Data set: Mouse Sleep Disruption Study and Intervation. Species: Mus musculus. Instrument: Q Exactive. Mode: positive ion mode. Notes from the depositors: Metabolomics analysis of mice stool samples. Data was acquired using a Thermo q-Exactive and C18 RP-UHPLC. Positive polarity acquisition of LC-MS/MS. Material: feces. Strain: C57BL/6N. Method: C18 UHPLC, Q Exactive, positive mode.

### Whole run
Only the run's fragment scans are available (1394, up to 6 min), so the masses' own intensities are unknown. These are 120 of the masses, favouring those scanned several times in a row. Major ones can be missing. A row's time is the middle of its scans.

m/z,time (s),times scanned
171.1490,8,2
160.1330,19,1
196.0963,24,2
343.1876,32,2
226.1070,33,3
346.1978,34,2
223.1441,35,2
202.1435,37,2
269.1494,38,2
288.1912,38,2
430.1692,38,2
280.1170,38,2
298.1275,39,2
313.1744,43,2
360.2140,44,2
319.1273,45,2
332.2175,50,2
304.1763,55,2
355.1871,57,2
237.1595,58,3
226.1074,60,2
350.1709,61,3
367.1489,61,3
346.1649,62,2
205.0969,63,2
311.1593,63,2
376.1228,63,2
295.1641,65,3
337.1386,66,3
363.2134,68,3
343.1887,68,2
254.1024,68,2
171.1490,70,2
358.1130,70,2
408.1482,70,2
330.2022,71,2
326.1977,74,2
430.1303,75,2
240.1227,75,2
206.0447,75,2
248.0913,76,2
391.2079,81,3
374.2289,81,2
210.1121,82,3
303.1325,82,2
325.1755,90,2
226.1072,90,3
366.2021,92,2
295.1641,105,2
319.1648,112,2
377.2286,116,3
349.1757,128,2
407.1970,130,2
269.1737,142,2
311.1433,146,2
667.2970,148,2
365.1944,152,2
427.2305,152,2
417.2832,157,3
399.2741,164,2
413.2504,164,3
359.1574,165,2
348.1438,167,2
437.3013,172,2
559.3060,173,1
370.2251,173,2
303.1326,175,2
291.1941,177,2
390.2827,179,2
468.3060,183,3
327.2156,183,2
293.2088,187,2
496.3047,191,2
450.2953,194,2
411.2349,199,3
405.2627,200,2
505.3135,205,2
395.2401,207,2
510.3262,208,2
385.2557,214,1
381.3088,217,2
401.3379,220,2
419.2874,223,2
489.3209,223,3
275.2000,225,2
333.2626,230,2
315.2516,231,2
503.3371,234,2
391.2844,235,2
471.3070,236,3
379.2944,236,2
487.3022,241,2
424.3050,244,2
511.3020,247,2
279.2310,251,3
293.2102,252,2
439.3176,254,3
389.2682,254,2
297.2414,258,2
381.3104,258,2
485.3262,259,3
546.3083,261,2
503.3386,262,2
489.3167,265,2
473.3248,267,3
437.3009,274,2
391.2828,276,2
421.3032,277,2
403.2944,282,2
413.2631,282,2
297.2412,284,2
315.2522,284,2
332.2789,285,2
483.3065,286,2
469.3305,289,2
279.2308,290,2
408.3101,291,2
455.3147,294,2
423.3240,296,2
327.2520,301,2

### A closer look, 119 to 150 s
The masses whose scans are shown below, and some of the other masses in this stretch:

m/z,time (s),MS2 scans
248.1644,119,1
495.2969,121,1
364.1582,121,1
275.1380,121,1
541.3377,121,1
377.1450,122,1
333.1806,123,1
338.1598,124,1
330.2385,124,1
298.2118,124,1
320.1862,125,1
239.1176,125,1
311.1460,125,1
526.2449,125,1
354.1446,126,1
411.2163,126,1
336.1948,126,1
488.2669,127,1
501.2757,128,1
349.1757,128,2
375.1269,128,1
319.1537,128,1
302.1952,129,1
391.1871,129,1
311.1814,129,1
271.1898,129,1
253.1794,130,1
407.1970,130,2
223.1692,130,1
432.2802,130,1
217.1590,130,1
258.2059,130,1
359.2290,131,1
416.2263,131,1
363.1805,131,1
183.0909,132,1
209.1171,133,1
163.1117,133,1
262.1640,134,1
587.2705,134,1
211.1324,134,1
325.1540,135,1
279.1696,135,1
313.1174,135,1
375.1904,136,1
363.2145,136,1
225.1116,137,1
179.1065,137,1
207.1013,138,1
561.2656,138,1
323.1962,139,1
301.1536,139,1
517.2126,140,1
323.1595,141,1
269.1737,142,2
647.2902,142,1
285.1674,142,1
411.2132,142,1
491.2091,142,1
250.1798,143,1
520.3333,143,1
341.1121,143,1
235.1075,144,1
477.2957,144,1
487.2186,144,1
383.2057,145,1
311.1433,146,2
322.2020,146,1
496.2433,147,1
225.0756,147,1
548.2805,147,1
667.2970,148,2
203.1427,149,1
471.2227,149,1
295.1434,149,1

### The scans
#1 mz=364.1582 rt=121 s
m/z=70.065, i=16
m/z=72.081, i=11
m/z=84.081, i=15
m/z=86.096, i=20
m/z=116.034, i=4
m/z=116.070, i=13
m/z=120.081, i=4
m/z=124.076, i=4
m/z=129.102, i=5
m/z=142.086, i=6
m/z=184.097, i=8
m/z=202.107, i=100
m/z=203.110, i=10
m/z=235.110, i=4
Ion formula C15H26NO9+; adduct and structure open. Estimated probability 0.99.
Ranked candidates for C15H27NO10 [M+H-H2O]+:
CC(C)(COC1OC(CO)C(O)C(O)C1O)C(O)C(=O)NCCC(=O)O, p=0.11
none of these, p=0.89
Peaks:
202.107 = C9H16NO4+
184.097 = C9H14NO3+
142.086 = C7H12NO2+
120.081 = C8H10N+
116.070 = C5H10NO2+
116.034 = C4H6NO3+
86.096 = C5H12N+
84.081 = C5H10N+
72.081 = C4H10N+
70.065 = C4H8N+

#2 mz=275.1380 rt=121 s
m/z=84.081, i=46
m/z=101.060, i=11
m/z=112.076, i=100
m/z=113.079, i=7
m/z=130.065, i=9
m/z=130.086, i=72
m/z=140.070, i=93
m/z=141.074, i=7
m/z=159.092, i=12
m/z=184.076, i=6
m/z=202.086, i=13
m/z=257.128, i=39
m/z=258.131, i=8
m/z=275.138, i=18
Likely formula C15H18N2O3 ([M+H]+, ion C15H19N2O3+). Estimated probability 0.94.
Ranked candidates for C15H18N2O3 [M+H]+:
O=C(O)CCCCNCC(=O)c1c[nH]c2ccccc12 (in silico), p=0.10
none of these, p=0.90
Peaks:
275.138 = C15H19N2O3+ precursor
257.128 = C15H17N2O2+ (H2O lost)
202.086 = C12H12NO2+ (C3H7NO lost)
184.076 = C12H10NO+ (C3H9NO2 lost)
159.092 = C10H11N2+
140.070 = C7H10NO2+
130.065 = C9H8N+
112.076 = C6H10NO+
101.060 = C5H9O2+
84.081 = C5H10N+

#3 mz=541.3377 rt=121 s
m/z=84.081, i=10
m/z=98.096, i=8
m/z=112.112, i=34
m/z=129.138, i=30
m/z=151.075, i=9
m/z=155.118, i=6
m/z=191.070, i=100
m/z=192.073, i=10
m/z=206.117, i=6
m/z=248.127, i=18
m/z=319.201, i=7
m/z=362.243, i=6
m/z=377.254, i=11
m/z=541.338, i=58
Likely formula C30H44N4O5 ([M+H]+, ion C30H45N4O5+). Estimated probability 0.90.
Peaks:
541.338 = C30H45N4O5+ precursor
377.254 = C20H33N4O3+
362.243 = C20H32N3O3+
319.201 = C18H27N2O3+
248.127 = C14H18NO3+
206.117 = C12H16NO2+
191.070 = C11H11O3+
155.118 = C8H15N2O+
151.075 = C9H11O2+
129.138 = C7H17N2+
112.112 = C7H14N+
98.096 = C6H12N+
84.081 = C5H10N+

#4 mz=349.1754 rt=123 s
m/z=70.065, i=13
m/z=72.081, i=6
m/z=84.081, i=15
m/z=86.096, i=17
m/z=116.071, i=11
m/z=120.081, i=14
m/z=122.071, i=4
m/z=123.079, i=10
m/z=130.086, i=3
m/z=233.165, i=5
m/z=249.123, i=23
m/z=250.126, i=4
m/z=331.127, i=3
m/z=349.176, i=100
Ion formula C18H25N2O5+; adduct and structure open. Estimated probability 0.93. Class: Carboxylic acids and derivatives.
Peaks:
349.176 = C18H25N2O5+ precursor
249.123 = C13H17N2O3+
233.165 = C14H21N2O+
120.081 = C8H10N+
116.071 = C5H10NO2+
86.096 = C5H12N+
84.081 = C5H10N+
72.081 = C4H10N+
70.065 = C4H8N+

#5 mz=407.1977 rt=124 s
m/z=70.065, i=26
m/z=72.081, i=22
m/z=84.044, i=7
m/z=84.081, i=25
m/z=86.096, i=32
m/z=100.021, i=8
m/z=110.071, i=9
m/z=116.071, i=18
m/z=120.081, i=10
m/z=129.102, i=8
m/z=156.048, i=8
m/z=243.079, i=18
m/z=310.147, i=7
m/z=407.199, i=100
By mass alone: 120.081 C8H10N+, 116.071 C5H10NO2+, 86.096 C5H12N+, 84.081 C5H10N+, 84.044 C4H6NO+, 72.081 C4H10N+, 70.065 C4H8N+.

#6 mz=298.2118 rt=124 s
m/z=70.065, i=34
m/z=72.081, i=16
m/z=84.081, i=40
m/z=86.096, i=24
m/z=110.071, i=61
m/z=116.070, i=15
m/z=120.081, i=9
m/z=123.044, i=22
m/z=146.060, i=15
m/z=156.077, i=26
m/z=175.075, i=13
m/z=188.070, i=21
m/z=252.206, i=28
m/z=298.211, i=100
Likely formula C15H27N3O3 ([M+H]+, ion C15H28N3O3+). Estimated probability 0.70.
Peaks:
298.211 = C15H28N3O3+ precursor
252.206 = C14H26N3O+ (CH2O2 lost)
156.077 = C6H10N3O2+
146.060 = C9H8NO+
123.044 = C7H7O2+
120.081 = C8H10N+
116.070 = C5H10NO2+
110.071 = C5H8N3+
86.096 = C5H12N+
84.081 = C5H10N+
72.081 = C4H10N+
70.065 = C4H8N+

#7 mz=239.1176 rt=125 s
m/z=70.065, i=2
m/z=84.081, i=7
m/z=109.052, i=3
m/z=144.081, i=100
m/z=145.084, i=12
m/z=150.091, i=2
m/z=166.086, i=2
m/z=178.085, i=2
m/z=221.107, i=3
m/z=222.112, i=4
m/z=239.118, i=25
Best ion formula, uncertain: C15H15N2O+. Estimated probability 0.62.
Ranked candidates for C15H14N2O [M+H]+:
O=c1ccccn1CCc1c[nH]c2ccccc12 (in silico), p=0.11
1-[2-(1H-indol-3-yl)ethyl]pyrrole-2-carbaldehyde, O=Cc1cccn1CCc1c[nH]c2ccccc12, p=0.05
none of these, p=0.84
Peaks:
239.118 = C15H15N2O+ precursor
144.081 = C10H10N+ (C5H5NO lost)
84.081 = C5H10N+

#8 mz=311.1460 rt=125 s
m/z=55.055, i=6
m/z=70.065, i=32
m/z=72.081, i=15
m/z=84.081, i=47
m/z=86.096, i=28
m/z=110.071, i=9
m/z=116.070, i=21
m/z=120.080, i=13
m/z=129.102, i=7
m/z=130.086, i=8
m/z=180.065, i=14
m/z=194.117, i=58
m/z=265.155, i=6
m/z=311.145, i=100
Best ion formula, uncertain: C12H19N6O4+. This spectrum alone may not be enough to confirm it. Estimated probability 0.67.
Peaks:
311.145 = C12H19N6O4+ precursor
180.065 = C9H10NO3+
129.102 = C6H13N2O+
120.080 = C8H10N+
116.070 = C5H10NO2+
110.071 = C5H8N3+
86.096 = C5H12N+
84.081 = C5H10N+
72.081 = C4H10N+
70.065 = C4H8N+
55.055 = C4H7+

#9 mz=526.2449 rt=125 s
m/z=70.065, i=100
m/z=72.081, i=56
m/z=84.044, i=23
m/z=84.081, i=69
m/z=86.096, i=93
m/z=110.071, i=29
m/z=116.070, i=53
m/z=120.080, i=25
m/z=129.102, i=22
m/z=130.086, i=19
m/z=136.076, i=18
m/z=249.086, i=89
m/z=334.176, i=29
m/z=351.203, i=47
By mass alone: 136.076 C8H10NO+, 120.080 C8H10N+, 116.070 C5H10NO2+, 86.096 C5H12N+, 84.081 C5H10N+, 84.044 C4H6NO+, 72.081 C4H10N+, 70.065 C4H8N+.

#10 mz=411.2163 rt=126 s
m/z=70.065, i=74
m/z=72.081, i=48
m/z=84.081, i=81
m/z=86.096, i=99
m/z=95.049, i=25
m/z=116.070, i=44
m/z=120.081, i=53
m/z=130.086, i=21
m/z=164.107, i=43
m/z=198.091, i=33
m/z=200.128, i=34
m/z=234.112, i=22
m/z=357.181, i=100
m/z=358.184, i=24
By mass alone: 120.081 C8H10N+, 116.070 C5H10NO2+, 86.096 C5H12N+, 84.081 C5H10N+, 72.081 C4H10N+, 70.065 C4H8N+.

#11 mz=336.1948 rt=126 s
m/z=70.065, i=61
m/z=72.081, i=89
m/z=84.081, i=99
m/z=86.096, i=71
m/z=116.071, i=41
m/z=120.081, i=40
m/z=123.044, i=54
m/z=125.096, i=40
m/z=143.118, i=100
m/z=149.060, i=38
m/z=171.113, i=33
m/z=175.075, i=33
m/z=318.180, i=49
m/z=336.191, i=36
By mass alone: 120.081 C8H10N+, 116.071 C5H10NO2+, 86.096 C5H12N+, 84.081 C5H10N+, 72.081 C4H10N+, 70.065 C4H8N+.

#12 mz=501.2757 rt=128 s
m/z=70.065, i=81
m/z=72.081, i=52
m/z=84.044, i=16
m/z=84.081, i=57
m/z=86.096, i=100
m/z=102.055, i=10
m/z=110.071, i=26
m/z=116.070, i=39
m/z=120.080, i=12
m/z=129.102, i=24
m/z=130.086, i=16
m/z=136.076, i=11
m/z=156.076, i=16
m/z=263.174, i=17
By mass alone: 120.080 C8H10N+, 116.070 C5H10NO2+, 102.055 C4H8NO2+, 86.096 C5H12N+, 84.081 C5H10N+, 84.044 C4H6NO+, 72.081 C4H10N+, 70.065 C4H8N+.

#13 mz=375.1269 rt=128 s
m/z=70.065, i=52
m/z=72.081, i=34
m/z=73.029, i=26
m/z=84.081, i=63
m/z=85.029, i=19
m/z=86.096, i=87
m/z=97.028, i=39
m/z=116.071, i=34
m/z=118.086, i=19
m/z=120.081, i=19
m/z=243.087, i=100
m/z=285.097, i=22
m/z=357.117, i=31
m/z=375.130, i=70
Best ion formula, uncertain: C17H19N4O6+. Estimated probability 0.56.
Ranked candidates for C17H18N4O6 [M+H]+:
Vitamin B2 aldehyde, Cc1cc2nc3c(=O)[nH]c(=O)nc-3n(CC(O)C(O)C(O)C=O)c2cc1C, p=0.26
Cc1cc2nc3c(=O)[nH]c(=O)nc-3n(CC3OC(O)C(O)C3O)c2cc1C, p=0.04
none of these, p=0.70
Peaks:
375.130 = C17H19N4O6+ precursor
357.117 = C17H17N4O5+ (H2O lost)
285.097 = C14H13N4O3+ (C3H6O3 lost)
243.087 = C12H11N4O2+
120.081 = C8H10N+
118.086 = C5H12NO2+
116.071 = C5H10NO2+
97.028 = C5H5O2+
86.096 = C5H12N+
85.029 = C4H5O2+
84.081 = C5H10N+
73.029 = C3H5O2+
72.081 = C4H10N+
70.065 = C4H8N+

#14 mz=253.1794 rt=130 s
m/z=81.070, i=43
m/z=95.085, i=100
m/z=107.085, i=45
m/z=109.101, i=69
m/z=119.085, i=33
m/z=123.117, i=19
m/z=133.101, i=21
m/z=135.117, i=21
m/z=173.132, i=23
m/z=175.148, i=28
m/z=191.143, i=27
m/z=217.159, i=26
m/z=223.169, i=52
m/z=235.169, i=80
Likely formula C15H24O3 ([M+H]+, ion C15H25O3+). Estimated probability 0.88.
Peaks:
235.169 = C15H23O2+ (H2O lost)
223.169 = C14H23O2+ (CH2O lost)
217.159 = C15H21O+ (2 H2O lost)
191.143 = C13H19O+ (C2H6O2 lost)
175.148 = C13H19+ (C2H6O3 lost)
173.132 = C13H17+
135.117 = C10H15+
133.101 = C10H13+
123.117 = C9H15+
119.085 = C9H11+
109.101 = C8H13+
107.085 = C8H11+
95.085 = C7H11+
81.070 = C6H9+

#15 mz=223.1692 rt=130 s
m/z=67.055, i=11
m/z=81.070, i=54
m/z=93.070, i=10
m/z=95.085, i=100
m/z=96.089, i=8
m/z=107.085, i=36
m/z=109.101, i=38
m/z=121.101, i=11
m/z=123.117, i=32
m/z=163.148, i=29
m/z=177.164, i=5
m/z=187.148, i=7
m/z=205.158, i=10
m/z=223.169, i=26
Ion formula C14H23O2+; adduct and structure open. Estimated probability 1.00.
Peaks:
223.169 = C14H23O2+ precursor
205.158 = C14H21O+ (H2O lost)
187.148 = C14H19+ (2 H2O lost)
177.164 = C13H21+ (CH2O2 lost)
163.148 = C12H19+ (C2H4O2 lost)
123.117 = C9H15+
109.101 = C8H13+
107.085 = C8H11+
95.085 = C7H11+
93.070 = C7H9+
81.070 = C6H9+
67.055 = C5H7+

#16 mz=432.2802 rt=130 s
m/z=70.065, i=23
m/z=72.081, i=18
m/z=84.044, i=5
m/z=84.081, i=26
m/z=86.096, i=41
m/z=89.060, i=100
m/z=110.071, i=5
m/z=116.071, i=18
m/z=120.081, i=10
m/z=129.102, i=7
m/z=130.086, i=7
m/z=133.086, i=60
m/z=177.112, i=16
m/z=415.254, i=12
Ion formula C18H42NO10+; adduct and structure open. Estimated probability 1.00. Class: Organooxygen compounds.
Peaks:
415.254 = C18H39O10+ (NH3 lost)
177.112 = C8H17O4+
133.086 = C6H13O3+
89.060 = C4H9O2+

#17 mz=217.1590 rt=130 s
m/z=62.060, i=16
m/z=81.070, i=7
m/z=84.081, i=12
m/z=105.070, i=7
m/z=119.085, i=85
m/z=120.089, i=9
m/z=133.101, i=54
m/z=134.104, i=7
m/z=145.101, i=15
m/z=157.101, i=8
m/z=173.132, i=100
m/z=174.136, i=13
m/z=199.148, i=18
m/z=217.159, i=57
Elutes with scan 14, and together they fit one molecule, C15H24O3, as [M+H]+ there and [M+H-2H2O]+ here. From this scan alone: Precursor loses H2O to 199.148. By mass alone: 173.132 C13H17+, 157.101 C12H13+, 145.101 C11H13+, 133.101 C10H13+, 119.085 C9H11+, 105.070 C8H9+, 81.070 C6H9+.

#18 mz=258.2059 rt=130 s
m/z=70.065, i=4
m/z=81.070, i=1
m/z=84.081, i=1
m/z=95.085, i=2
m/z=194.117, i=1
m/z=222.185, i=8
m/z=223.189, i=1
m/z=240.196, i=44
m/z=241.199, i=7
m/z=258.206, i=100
Likely formula C14H27NO3 ([M+H]+, ion C14H28NO3+). Estimated probability 0.95.
Ranked candidates for C14H27NO3 [M+H]+:
CC1NC(CCCCCCCC(=O)O)CCC1O, p=0.21
none of these, p=0.79
Peaks:
258.206 = C14H28NO3+ precursor
240.196 = C14H26NO2+ (H2O lost)
222.185 = C14H24NO+ (2 H2O lost)
95.085 = C7H11+
70.065 = C4H8N+

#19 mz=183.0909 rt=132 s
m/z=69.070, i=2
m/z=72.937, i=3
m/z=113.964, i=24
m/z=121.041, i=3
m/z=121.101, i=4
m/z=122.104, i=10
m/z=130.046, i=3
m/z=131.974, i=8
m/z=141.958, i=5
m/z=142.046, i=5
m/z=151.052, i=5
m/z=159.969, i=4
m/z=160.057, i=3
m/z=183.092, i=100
Best ion formula, uncertain: C12H11N2+. This spectrum alone may not be enough to confirm it.

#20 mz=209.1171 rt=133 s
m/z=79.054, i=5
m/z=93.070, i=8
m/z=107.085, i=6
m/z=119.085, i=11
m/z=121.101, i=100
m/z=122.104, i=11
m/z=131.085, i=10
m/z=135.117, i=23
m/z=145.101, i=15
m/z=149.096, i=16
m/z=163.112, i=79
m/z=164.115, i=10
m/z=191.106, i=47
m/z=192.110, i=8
Ion formula C12H17O3+; adduct and structure open. Estimated probability 1.00.
Peaks:
191.106 = C12H15O2+ (H2O lost)
163.112 = C11H15O+ (CH2O2 lost)
149.096 = C10H13O+ (C2H4O2 lost)
145.101 = C11H13+ (CH2O2 + H2O lost)
135.117 = C10H15+ (C2H2O3 lost)
131.085 = C10H11+ (C2H6O3 lost)
119.085 = C9H11+ (C3H6O3 lost)
107.085 = C8H11+
93.070 = C7H9+
79.054 = C6H7+

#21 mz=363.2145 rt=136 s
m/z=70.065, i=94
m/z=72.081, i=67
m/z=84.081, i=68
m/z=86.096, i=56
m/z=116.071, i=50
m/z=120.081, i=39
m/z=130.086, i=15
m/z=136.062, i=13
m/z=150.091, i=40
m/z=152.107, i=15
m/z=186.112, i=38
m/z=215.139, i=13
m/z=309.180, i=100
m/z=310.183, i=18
Best ion formula, uncertain: C16H31N2O7+. This scan alone may not settle the call. Estimated probability 0.77.
Peaks:
309.180 = C16H25N2O4+ (3 H2O lost)
215.139 = C10H19N2O3+
186.112 = C9H16NO3+
152.107 = C9H14NO+
150.091 = C9H12NO+
120.081 = C8H10N+
116.071 = C5H10NO2+
86.096 = C5H12N+
84.081 = C5H10N+
72.081 = C4H10N+
70.065 = C4H8N+

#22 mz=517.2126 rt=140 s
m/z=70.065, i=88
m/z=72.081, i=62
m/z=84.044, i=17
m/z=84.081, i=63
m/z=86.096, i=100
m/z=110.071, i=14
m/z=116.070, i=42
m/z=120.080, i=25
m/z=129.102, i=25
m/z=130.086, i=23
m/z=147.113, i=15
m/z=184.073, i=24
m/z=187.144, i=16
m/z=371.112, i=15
By mass alone: 120.080 C8H10N+, 116.070 C5H10NO2+, 86.096 C5H12N+, 84.081 C5H10N+, 84.044 C4H6NO+, 72.081 C4H10N+, 70.065 C4H8N+.

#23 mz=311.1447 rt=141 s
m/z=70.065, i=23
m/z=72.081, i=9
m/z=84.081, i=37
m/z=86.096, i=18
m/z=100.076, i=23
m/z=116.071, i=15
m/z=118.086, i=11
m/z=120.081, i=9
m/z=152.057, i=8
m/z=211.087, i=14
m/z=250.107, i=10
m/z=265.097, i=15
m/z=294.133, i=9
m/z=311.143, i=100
By mass alone: 118.086 C5H12NO2+, 116.071 C5H10NO2+, 86.096 C5H12N+, 84.081 C5H10N+, 72.081 C4H10N+, 70.065 C4H8N+. Candidate ion formulas, none certain: C11H23N2O8+ 0.11.

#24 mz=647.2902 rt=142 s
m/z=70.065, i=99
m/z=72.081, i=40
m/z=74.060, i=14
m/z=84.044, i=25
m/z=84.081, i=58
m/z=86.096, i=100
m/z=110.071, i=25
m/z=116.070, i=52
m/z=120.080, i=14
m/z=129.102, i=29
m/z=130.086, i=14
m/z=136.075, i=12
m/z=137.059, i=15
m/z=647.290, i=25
By mass alone: 120.080 C8H10N+, 116.070 C5H10NO2+, 86.096 C5H12N+, 84.081 C5H10N+, 84.044 C4H6NO+, 74.060 C3H8NO+, 72.081 C4H10N+, 70.065 C4H8N+. Candidate ion formulas, none certain: C31H43N4O11+ 0.15.

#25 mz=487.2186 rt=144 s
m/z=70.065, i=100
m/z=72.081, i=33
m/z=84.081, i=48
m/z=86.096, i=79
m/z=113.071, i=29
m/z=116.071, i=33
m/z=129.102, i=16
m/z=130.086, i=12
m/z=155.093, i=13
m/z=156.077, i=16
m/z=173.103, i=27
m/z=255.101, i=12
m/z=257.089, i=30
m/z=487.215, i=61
By mass alone: 116.071 C5H10NO2+, 113.071 C5H9N2O+, 86.096 C5H12N+, 84.081 C5H10N+, 72.081 C4H10N+, 70.065 C4H8N+. Candidate ion formulas, none certain: C24H31N4O7+ 0.14.

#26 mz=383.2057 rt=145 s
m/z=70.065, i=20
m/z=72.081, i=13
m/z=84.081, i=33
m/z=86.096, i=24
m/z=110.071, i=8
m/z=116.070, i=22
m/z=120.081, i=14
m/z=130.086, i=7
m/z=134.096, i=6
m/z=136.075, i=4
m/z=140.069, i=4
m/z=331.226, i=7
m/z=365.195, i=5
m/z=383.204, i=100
Precursor loses H2O to 365.195. By mass alone: 134.096 C9H12N+, 120.081 C8H10N+, 116.070 C5H10NO2+, 86.096 C5H12N+, 84.081 C5H10N+, 72.081 C4H10N+, 70.065 C4H8N+. Candidate ion formulas, none certain: C21H27N4O3+ 0.09.

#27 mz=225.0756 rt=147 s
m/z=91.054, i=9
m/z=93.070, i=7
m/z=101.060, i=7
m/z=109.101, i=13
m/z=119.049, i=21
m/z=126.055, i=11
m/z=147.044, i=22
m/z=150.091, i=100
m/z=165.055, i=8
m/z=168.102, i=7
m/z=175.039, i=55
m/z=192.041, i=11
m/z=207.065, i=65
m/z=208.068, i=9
Ion formula C11H13O5+; adduct and structure open. Estimated probability 1.00.
Peaks:
207.065 = C11H11O4+ (H2O lost)
192.041 = C10H8O4+•
175.039 = C10H7O3+
165.055 = C9H9O3+ (C2H4O2 lost)
147.044 = C9H7O2+ (C2H6O3 lost)
119.049 = C8H7O+
109.101 = C8H13+
101.060 = C5H9O2+
93.070 = C7H9+
91.054 = C7H7+

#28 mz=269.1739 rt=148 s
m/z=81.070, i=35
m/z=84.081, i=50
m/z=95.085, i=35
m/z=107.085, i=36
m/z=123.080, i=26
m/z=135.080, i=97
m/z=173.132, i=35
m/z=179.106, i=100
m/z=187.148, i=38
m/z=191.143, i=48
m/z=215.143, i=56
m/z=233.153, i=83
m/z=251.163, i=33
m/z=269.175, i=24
Precursor loses H2O to 251.163, 2 H2O to 233.153, 3 H2O to 215.143. By mass alone: 107.085 C8H11+, 95.085 C7H11+, 84.081 C5H10N+, 81.070 C6H9+.

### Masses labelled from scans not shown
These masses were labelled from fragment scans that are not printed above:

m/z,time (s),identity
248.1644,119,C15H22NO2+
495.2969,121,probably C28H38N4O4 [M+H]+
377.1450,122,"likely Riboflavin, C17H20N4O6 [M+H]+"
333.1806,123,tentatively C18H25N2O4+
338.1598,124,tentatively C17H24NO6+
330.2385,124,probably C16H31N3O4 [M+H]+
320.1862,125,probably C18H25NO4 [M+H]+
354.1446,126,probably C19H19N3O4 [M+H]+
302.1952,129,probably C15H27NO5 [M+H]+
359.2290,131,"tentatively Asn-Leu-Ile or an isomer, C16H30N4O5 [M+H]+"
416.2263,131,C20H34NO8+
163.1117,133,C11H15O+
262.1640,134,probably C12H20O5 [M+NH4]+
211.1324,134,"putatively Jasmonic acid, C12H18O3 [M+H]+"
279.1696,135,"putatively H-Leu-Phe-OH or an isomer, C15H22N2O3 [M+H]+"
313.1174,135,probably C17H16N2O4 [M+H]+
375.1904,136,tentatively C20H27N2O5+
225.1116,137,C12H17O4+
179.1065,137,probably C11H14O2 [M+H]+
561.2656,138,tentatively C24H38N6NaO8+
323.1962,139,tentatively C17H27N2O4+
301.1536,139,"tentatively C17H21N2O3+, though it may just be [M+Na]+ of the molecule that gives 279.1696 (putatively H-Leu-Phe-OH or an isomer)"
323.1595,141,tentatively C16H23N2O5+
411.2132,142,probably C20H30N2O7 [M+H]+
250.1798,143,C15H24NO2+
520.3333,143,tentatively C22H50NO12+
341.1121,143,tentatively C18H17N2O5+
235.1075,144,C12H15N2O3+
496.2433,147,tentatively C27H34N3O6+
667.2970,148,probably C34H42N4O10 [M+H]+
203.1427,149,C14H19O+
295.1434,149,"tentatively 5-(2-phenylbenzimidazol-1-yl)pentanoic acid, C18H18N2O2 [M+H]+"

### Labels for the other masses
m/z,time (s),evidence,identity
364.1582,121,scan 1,C15H26NO9+
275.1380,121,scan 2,probably C15H18N2O3 [M+H]+
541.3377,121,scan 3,probably C30H44N4O5 [M+H]+
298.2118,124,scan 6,probably C15H27N3O3 [M+H]+
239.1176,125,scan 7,tentatively C15H15N2O+
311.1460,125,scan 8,tentatively C12H19N6O4+
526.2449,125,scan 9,no label
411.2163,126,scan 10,no label
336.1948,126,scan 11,no label
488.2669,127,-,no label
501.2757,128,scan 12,no label
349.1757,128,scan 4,C18H25N2O5+
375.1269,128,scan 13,tentatively C17H19N4O6+
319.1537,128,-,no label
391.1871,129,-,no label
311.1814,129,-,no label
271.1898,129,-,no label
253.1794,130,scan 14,probably C15H24O3 [M+H]+
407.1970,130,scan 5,no label
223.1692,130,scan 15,C14H23O2+
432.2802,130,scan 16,C18H42NO10+
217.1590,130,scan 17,no label
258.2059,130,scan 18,probably C14H27NO3 [M+H]+
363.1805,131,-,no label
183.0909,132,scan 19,tentatively C12H11N2+
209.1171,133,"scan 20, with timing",probably [M+H-2H2O]+ of the molecule that gives 262.1640 (C12H20O5)
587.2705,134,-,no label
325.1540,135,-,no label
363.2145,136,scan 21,tentatively C16H31N2O7+
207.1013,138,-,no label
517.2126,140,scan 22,no label
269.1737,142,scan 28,no label
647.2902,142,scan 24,no label
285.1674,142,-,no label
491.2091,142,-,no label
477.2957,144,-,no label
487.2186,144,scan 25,no label
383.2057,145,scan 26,no label
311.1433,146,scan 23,no label
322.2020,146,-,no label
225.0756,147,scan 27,C11H13O5+
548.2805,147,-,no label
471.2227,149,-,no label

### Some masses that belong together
- At 134 s, 2 masses probably come from one molecule, C12H20O5: 262.1640 [M+NH4]+ and 209.1171 [M+H-2H2O]+.